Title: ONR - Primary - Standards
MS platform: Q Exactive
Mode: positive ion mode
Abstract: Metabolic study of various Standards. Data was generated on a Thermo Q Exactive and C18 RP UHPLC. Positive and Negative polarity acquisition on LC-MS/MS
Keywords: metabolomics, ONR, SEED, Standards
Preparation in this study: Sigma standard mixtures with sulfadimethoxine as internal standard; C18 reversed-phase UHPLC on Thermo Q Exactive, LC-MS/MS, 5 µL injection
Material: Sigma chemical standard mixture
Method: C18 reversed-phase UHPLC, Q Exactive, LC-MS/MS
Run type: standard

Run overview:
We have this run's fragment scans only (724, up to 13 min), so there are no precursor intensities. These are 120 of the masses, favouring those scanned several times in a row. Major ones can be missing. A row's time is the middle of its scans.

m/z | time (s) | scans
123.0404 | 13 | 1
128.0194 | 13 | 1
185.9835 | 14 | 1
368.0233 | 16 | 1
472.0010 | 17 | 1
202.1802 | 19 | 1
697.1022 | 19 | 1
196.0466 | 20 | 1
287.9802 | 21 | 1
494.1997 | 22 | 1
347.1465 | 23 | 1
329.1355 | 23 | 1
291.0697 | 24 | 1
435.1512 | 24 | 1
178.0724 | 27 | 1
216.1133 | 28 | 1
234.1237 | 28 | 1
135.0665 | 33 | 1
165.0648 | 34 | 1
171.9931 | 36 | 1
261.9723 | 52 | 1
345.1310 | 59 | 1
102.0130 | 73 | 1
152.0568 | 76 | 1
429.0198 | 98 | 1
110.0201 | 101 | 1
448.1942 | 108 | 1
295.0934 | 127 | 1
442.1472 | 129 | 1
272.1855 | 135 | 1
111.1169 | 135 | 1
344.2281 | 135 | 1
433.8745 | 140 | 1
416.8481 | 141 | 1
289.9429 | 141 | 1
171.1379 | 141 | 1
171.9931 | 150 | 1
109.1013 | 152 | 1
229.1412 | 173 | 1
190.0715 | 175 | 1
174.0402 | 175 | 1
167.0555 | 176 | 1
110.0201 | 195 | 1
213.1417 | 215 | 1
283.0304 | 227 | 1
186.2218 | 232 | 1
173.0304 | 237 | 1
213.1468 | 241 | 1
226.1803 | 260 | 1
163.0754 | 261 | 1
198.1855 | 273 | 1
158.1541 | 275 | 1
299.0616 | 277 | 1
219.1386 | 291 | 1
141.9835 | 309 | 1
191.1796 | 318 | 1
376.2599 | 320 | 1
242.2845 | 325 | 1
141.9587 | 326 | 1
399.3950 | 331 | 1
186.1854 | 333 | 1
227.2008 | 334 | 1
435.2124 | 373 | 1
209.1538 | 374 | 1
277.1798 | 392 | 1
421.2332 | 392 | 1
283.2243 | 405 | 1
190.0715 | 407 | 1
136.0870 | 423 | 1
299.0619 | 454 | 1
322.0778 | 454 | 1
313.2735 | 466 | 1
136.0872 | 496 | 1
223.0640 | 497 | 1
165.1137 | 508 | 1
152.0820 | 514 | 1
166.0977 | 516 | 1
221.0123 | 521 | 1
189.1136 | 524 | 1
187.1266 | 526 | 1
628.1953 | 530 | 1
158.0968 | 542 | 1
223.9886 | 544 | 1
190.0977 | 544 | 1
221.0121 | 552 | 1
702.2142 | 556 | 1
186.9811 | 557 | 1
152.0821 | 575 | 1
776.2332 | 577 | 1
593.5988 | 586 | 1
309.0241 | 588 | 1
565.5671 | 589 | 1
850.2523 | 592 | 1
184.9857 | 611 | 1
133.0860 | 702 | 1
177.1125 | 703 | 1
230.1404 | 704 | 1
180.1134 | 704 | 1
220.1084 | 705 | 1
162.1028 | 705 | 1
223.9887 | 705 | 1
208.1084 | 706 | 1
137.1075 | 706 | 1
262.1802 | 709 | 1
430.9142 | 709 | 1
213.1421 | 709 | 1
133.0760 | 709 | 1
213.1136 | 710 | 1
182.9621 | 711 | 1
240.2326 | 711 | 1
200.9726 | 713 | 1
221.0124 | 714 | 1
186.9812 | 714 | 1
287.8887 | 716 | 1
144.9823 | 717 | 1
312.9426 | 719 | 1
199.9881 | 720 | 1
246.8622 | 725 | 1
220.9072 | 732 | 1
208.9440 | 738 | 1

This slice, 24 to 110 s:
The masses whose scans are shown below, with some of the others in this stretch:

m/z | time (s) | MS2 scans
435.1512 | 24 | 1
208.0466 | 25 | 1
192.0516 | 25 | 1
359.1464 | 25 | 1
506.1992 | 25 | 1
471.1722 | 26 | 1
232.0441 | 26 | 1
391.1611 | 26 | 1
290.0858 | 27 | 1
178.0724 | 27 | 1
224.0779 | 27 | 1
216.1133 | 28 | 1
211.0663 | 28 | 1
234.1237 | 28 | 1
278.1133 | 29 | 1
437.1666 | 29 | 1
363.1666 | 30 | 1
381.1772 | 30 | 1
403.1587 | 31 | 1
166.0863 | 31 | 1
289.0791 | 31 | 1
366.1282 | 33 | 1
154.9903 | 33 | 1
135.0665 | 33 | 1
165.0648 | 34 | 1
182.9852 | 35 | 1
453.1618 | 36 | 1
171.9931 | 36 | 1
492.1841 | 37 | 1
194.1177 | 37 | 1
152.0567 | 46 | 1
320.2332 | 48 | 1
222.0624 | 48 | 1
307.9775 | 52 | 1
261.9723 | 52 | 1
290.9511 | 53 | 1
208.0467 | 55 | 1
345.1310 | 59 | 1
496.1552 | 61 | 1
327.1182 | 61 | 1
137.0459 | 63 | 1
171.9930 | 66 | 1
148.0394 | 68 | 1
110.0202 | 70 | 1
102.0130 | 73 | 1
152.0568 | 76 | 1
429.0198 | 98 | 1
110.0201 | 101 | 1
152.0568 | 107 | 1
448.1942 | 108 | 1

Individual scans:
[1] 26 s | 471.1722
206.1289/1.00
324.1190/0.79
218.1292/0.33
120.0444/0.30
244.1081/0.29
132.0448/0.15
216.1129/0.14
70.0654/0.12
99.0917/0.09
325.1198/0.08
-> No confident formula. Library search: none.

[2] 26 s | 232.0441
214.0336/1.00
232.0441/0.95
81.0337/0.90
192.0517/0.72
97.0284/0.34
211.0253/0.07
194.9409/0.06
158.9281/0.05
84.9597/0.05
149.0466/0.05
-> Ion formula probably C7H7N5NaO3+. Another ion of the same compound would help confirm this. Estimated probability 0.51.
Peak formulas, by exact mass:
232.0441 C7H7N5NaO3+ precursor
214.0336 C7H5N5NaO2+
192.0517 C7H6N5O2+
149.0466 C6H5N4O+

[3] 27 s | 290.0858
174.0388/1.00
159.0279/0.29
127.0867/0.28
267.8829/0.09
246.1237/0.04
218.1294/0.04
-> C10H13N5NaO4+; most likely C10H13N5O4 as [M+Na]+. No structure assigned. Estimated probability 0.76.
Peak formulas, by exact mass:
174.0388 C5H5N5NaO+
159.0279 C5H4N4NaO+
127.0867 C6H11N2O+
Chance of each structure for C10H13N5O4 [M+Na]+:
2'-Deoxyguanosine, N=c1nc(O)c2ncn(C3CC(O)C(CO)O3)c2[nH]1 0.39
Nc1nc(=O)c2ncn(C3OC(CO)CC3O)c2[nH]1 0.04
none of these 0.57

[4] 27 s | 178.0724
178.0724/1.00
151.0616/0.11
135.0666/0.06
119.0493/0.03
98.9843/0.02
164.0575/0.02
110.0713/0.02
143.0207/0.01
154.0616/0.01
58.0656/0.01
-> The ion is C7H8N5O+. May be an in-source fragment. Estimated probability 0.90.
Peak formulas, by exact mass:
178.0724 C7H8N5O+ precursor
164.0575 C6H6N5O+
151.0616 C6H7N4O+
135.0666 C6H7N4+
110.0713 C5H8N3+

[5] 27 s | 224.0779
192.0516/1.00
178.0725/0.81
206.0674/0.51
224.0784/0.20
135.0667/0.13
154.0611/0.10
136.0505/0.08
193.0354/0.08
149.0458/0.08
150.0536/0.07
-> C8H10N5O3+; most likely C8H9N5O3 as [M+H]+. No structure assigned. Estimated probability 0.93. Class: Pteridines and derivatives.
Peak formulas, by exact mass:
224.0784 C8H10N5O3+ precursor
206.0674 C8H8N5O2+
193.0354 C7H5N4O3+
192.0516 C7H6N5O2+
178.0725 C7H8N5O+
154.0611 C6H8N3O2+
149.0458 C6H5N4O+
136.0505 C6H6N3O+
135.0667 C6H7N4+
Chance of each structure for C8H9N5O3 [M+H]+:
2-amino-6-[(1S)-1,2-dihydroxyethyl]-3H-pteridin-4-one, Nc1nc2ncc(C(O)CO)nc2c(=O)[nH]1 0.21
Asperopterin B, Cn1c(=O)c(CO)nc2c(=O)[nH]c(N)nc21 0.05
none of these 0.74

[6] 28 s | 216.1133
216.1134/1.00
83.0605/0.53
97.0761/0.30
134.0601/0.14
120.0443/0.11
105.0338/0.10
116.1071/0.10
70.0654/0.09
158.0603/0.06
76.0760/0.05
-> The ion is C12H14N3O+. Estimated probability 0.90.
Peak formulas, by exact mass:
216.1134 C12H14N3O+ precursor
158.0603 C10H8NO+
134.0601 C8H8NO+
120.0443 C7H6NO+
105.0338 C7H5O+
97.0761 C5H9N2+
83.0605 C4H7N2+
70.0654 C4H8N+

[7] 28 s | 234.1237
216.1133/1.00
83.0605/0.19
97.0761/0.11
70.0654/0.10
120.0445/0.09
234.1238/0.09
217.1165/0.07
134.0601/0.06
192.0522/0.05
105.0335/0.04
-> The ion is C12H16N3O2+. Estimated probability 0.99.
Peak formulas, by exact mass:
234.1238 C12H16N3O2+ precursor
216.1133 C12H14N3O+
134.0601 C8H8NO+
120.0445 C7H6NO+
105.0335 C7H5O+
97.0761 C5H9N2+
83.0605 C4H7N2+
70.0654 C4H8N+

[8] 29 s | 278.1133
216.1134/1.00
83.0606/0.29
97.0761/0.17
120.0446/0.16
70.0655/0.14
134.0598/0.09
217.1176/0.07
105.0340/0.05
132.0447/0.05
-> Candidate ion formulas, none certain: C13H16N3O4+ 0.81. Top candidate: [M+H]+ of C13H15N3O4. Under C13H16N3O4+: peaks explained: 216.1134 C12H14N3O+, 134.0598 C8H8NO+, 132.0447 C8H6NO+, 120.0446 C7H6NO+, 105.0340 C7H5O+, 97.0761 C5H9N2+, 83.0606 C4H7N2+, 70.0655 C4H8N+. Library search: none.

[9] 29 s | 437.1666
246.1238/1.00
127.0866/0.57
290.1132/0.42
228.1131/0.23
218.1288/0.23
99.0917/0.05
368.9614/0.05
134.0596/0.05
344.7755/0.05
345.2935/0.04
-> Candidate ion formulas, none certain: C19H25N4O8+ 0.55. Top candidate: [M+H]+ of C19H24N4O8. Under C19H25N4O8+: peaks explained: 290.1132 C14H16N3O4+, 246.1238 C13H16N3O2+, 228.1131 C13H14N3O+, 218.1288 C12H16N3O+, 134.0596 C8H8NO+, 127.0866 C6H11N2O+, 99.0917 C5H11N2+. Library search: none.

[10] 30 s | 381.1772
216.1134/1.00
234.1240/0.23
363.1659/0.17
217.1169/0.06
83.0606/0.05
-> Neutral losses: H2O to 363.1659. Candidate ion formulas, none certain: C17H25N4O6+ 0.66. Top candidate: [M+H]+ of C17H24N4O6. Under C17H25N4O6+: assigned ions: 363.1659 C17H23N4O5+, 234.1240 C12H16N3O2+, 216.1134 C12H14N3O+, 83.0606 C4H7N2+. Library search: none.

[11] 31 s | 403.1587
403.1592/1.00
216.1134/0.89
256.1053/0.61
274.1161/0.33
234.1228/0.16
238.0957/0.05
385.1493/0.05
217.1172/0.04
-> Ion formula probably C17H24N4NaO6+. Estimated probability 0.61.
Peak formulas, by exact mass:
403.1592 C17H24N4NaO6+ precursor
385.1493 C17H22N4NaO5+
274.1161 C12H17N3NaO3+
256.1053 C12H15N3NaO2+
238.0957 C12H13N3NaO+
216.1134 C12H14N3O+

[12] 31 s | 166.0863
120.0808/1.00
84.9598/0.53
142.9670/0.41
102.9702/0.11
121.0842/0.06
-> [M+H]+ of C9H11NO2; best candidate, uncertain: Phenylalanine, NC(Cc1ccccc1)C(=O)O.

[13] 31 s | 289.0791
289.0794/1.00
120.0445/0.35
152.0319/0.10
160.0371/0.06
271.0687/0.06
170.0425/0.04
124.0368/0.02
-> Ion formula probably C12H14N2NaO5+. Estimated probability 0.66.
Peak formulas, by exact mass:
289.0794 C12H14N2NaO5+ precursor
271.0687 C12H12N2NaO4+
170.0425 C5H9NNaO4+
160.0371 C7H7NNaO2+
152.0319 C5H7NNaO3+
124.0368 C4H7NNaO2+
120.0445 C7H6NO+
Chance of each structure for C12H14N2O5 [M+Na]+:
Aminobenzoyl-glutamate, Nc1ccc(C(=O)NC(CCC(=O)O)C(=O)O)cc1 0.35
none of these 0.65

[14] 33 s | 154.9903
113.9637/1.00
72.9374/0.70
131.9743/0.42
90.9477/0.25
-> Likely inorganic or metal-containing ion. Estimated probability 0.80.

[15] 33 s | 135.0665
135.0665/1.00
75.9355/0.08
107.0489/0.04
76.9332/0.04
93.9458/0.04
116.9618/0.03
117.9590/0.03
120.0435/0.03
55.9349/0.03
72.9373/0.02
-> Ion formula probably C6H7N4+.

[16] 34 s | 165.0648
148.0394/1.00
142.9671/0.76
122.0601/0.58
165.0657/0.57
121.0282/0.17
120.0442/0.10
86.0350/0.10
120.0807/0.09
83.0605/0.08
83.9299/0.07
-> Neutral losses: NH3 to 148.0394, HNCO to 122.0601, CH3NO to 120.0442. No confident formula. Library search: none.

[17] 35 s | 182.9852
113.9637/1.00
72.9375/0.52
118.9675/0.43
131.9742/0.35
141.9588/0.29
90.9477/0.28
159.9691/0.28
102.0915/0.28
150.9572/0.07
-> Likely inorganic or metal-containing ion. Estimated probability 0.80.

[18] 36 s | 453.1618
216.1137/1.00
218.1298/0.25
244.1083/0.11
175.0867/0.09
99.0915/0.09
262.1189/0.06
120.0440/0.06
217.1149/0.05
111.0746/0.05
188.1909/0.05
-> Candidate ion formulas, none certain: C19H25N4O9+ 0.28. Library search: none.

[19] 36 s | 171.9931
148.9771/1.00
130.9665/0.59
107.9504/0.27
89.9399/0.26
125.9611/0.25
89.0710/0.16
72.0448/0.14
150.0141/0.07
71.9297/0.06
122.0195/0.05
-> Likely inorganic or metal-containing ion. Estimated probability 0.80.

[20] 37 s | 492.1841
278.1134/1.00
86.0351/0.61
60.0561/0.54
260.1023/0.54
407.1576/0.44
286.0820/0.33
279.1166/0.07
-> No confident formula. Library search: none.

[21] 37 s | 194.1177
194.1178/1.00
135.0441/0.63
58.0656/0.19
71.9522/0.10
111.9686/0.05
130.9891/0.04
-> Tentatively (4-carboxyphenyl)methyl-trimethylazanium, C[N+](C)(C)Cc1ccc(C(=O)O)cc1 or a related isomer (C11H16NO2, [M]+). Estimated probability 0.52.
Peak formulas, by exact mass:
194.1178 C11H16NO2+ precursor
135.0441 C8H7O2+
58.0656 C3H8N+
Chance of each structure for C11H16NO2 [M]+:
(4-carboxyphenyl)methyl-trimethylazanium, C[N+](C)(C)Cc1ccc(C(=O)O)cc1 0.45
(3-carboxyphenyl)methyl-trimethylazanium, C[N+](C)(C)Cc1cccc(C(=O)O)c1 0.06
none of these 0.49

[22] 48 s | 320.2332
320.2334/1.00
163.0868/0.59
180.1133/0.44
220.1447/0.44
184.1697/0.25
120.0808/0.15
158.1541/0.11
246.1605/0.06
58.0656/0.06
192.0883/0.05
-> Ion formula probably C18H30N3O2+. Estimated probability 0.65.
Peak formulas, by exact mass:
320.2334 C18H30N3O2+ precursor
246.1605 C14H20N3O+
220.1447 C12H18N3O+
184.1697 C11H22NO+
180.1133 C9H14N3O+
163.0868 C9H11N2O+
158.1541 C9H20NO+
120.0808 C8H10N+
58.0656 C3H8N+

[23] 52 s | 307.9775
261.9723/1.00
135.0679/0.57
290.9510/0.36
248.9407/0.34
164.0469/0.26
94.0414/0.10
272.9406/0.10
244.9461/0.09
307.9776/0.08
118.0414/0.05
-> Likely metal adduct ion. Estimated probability 0.51.

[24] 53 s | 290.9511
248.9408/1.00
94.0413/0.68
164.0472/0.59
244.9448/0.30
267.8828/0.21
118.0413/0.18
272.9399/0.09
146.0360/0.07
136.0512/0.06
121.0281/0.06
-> Neutral losses: C2H2O to 248.9408, CH2O2 to 244.9448. No confident formula. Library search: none.

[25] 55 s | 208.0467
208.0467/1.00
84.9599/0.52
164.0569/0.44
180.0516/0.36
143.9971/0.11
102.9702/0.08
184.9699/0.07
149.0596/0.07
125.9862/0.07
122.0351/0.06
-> The ion is C7H6N5O3+.

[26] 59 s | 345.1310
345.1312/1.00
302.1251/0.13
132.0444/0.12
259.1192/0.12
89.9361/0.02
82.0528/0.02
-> Neutral losses: HNCO to 302.1251. No confident formula. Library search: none.

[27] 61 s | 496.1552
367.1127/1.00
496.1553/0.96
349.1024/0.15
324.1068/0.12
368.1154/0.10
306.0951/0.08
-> [M+Na]+ of C20H23N7O7; best candidate, uncertain: Folinic acid, Nc1nc(=O)c2c([nH]1)NCC(CNc1ccc(C(=O)NC(CCC(=O)O)C(=O)O)cc1)N2C=O. Estimated probability 0.54.
Peak formulas, by exact mass:
496.1553 C20H23N7NaO7+ precursor
367.1127 C15H16N6NaO4+
Chance of each structure for C20H23N7O7 [M+Na]+:
Folinic acid, Nc1nc(=O)c2c([nH]1)NCC(CNc1ccc(C(=O)NC(CCC(=O)O)C(=O)O)cc1)N2C=O 0.54
10-Formyltetrahydrofolate, Nc1nc2c(c(=O)[nH]1)NC(CN(C=O)c1ccc(C(=O)NC(CCC(=O)O)C(=O)O)cc1)CN2 0.15
CN1C(=O)c2nc(N)nc(=O)n2CC1CNc1ccc(C(=O)NC(CCC(=O)O)C(=O)O)cc1 0.09
Nc1nc(O)c2c(n1)NC(CNc1ccc(C(=O)NC(CCC(=O)O)C(=O)O)cc1)CN2C=O 0.05
none of these 0.17

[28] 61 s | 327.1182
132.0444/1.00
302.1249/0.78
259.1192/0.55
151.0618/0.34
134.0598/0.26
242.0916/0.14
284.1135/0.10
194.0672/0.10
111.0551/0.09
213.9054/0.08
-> Neutral losses: HNCO to 284.1135. No confident formula. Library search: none.

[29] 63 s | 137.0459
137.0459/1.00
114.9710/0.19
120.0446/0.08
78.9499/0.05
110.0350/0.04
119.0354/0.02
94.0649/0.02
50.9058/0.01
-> Neutral losses: H2O to 119.0354, HCN to 110.0350. No confident formula. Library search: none.

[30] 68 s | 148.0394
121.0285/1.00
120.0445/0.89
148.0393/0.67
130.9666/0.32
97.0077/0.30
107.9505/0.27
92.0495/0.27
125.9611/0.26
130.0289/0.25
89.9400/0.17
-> Ion formula probably C8H6NO2+. This spectrum alone may not be enough to confirm it. Estimated probability 0.82.
Peak formulas, by exact mass:
148.0393 C8H6NO2+ precursor
121.0285 C7H5O2+
120.0445 C7H6NO+
92.0495 C6H6N+
Chance of each structure:
Phthalimide, O=C1N=C(O)c2ccccc21 as [M+H]+ 0.25
Isatin, O=C1C(O)=Nc2ccccc21 as [M+H]+ 0.07
Phthalamic acid, NC(=O)c1ccccc1C(=O)O as [M+H-H2O]+ 0.05
none of these 0.63

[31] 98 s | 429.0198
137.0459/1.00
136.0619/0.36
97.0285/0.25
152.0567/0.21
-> Tentatively Inosine 5'-diphosphate, O=c1[nH]cnc2c1ncn2C1OC(COP(=O)(O)OP(=O)(O)O)C(O)C1O or a related isomer (C10H14N4O11P2, [M+H]+). Estimated probability 0.66. Class: Purine nucleotides.
Peak formulas, by exact mass:
137.0459 C5H5N4O+
97.0285 C5H5O2+
Chance of each structure for C10H14N4O11P2 [M+H]+:
Inosine 5'-diphosphate, O=c1[nH]cnc2c1ncn2C1OC(COP(=O)(O)OP(=O)(O)O)C(O)C1O 0.43
none of these 0.57

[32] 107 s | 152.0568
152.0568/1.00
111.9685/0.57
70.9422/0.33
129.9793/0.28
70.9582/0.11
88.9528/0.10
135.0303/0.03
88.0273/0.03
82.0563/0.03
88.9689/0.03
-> Likely inorganic or metal-containing ion. Estimated probability 0.80.

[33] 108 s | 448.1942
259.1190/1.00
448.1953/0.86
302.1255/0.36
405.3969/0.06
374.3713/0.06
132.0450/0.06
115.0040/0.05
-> [M+H]+ of C19H25N7O6; best candidate, uncertain: NC1=NC2NCC(CNc3ccc(C(=O)NC(CCC(=O)O)C(=O)O)cc3)NC2C(=O)N1. Estimated probability 0.56. Class: Carboxylic acids and derivatives.
Peak formulas, by exact mass:
448.1953 C19H26N7O6+ precursor
302.1255 C14H16N5O3+
259.1190 C13H15N4O2+
132.0450 C8H6NO+
Chance of each structure for C19H25N7O6 [M+H]+:
NC1=NC2NCC(CNc3ccc(C(=O)NC(CCC(=O)O)C(=O)O)cc3)NC2C(=O)N1 0.56
none of these 0.44

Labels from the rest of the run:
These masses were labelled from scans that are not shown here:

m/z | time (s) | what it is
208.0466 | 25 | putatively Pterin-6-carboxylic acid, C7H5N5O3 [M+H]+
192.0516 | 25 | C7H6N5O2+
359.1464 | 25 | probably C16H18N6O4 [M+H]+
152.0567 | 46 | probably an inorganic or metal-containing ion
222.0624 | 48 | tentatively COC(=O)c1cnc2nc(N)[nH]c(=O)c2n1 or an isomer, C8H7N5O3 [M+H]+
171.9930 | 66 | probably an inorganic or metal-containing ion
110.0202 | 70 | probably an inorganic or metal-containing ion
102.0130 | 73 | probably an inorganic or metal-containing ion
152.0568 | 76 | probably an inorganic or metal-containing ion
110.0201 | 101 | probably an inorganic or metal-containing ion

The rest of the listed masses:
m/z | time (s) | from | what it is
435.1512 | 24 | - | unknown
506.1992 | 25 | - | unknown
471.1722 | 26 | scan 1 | unknown
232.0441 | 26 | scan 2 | tentatively C7H7N5NaO3+
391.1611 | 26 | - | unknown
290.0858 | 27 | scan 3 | probably C10H13N5O4 [M+Na]+
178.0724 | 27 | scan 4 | C7H8N5O+
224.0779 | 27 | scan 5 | probably C8H9N5O3 [M+H]+
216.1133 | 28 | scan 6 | C12H14N3O+
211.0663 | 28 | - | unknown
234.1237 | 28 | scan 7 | C12H16N3O2+
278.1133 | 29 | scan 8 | unknown
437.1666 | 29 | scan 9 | unknown
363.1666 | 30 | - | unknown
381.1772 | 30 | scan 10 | unknown
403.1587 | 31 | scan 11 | tentatively C17H24N4NaO6+
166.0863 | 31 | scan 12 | tentatively Phenylalanine, C9H11NO2 [M+H]+
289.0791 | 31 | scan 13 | tentatively C12H14N2NaO5+
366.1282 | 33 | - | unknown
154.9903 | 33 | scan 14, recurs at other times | probably an inorganic or metal-containing ion (perhaps background, or a peak's tail)
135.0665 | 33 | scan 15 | tentatively C6H7N4+
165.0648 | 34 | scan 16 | unknown
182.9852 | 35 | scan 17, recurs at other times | probably an inorganic or metal-containing ion (perhaps background, or a peak's tail)
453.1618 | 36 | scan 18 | unknown
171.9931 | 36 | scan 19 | probably an inorganic or metal-containing ion
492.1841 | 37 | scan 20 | unknown
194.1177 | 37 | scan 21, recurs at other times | tentatively (4-carboxyphenyl)methyl-trimethylazanium or an isomer, C11H16NO2 [M]+, usually a lab contaminant (perhaps background, or a peak's tail)
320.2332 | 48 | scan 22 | tentatively C18H30N3O2+
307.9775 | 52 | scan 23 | probably a metal adduct ion
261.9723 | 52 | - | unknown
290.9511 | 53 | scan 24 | unknown
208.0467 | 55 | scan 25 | probably C7H6N5O3+
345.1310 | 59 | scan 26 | unknown
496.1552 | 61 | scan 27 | tentatively Folinic acid, C20H23N7O7 [M+Na]+
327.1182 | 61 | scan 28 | unknown
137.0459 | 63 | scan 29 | unknown
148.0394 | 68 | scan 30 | tentatively C8H6NO2+
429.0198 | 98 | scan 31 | tentatively Inosine 5'-diphosphate or an isomer, C10H14N4O11P2 [M+H]+
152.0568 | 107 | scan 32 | probably an inorganic or metal-containing ion
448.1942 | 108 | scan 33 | tentatively NC1=NC2NCC(CNc3ccc(C(=O)NC(CCC(=O)O)C(=O)O)cc3)NC2C(=O)N1, C19H25N7O6 [M+H]+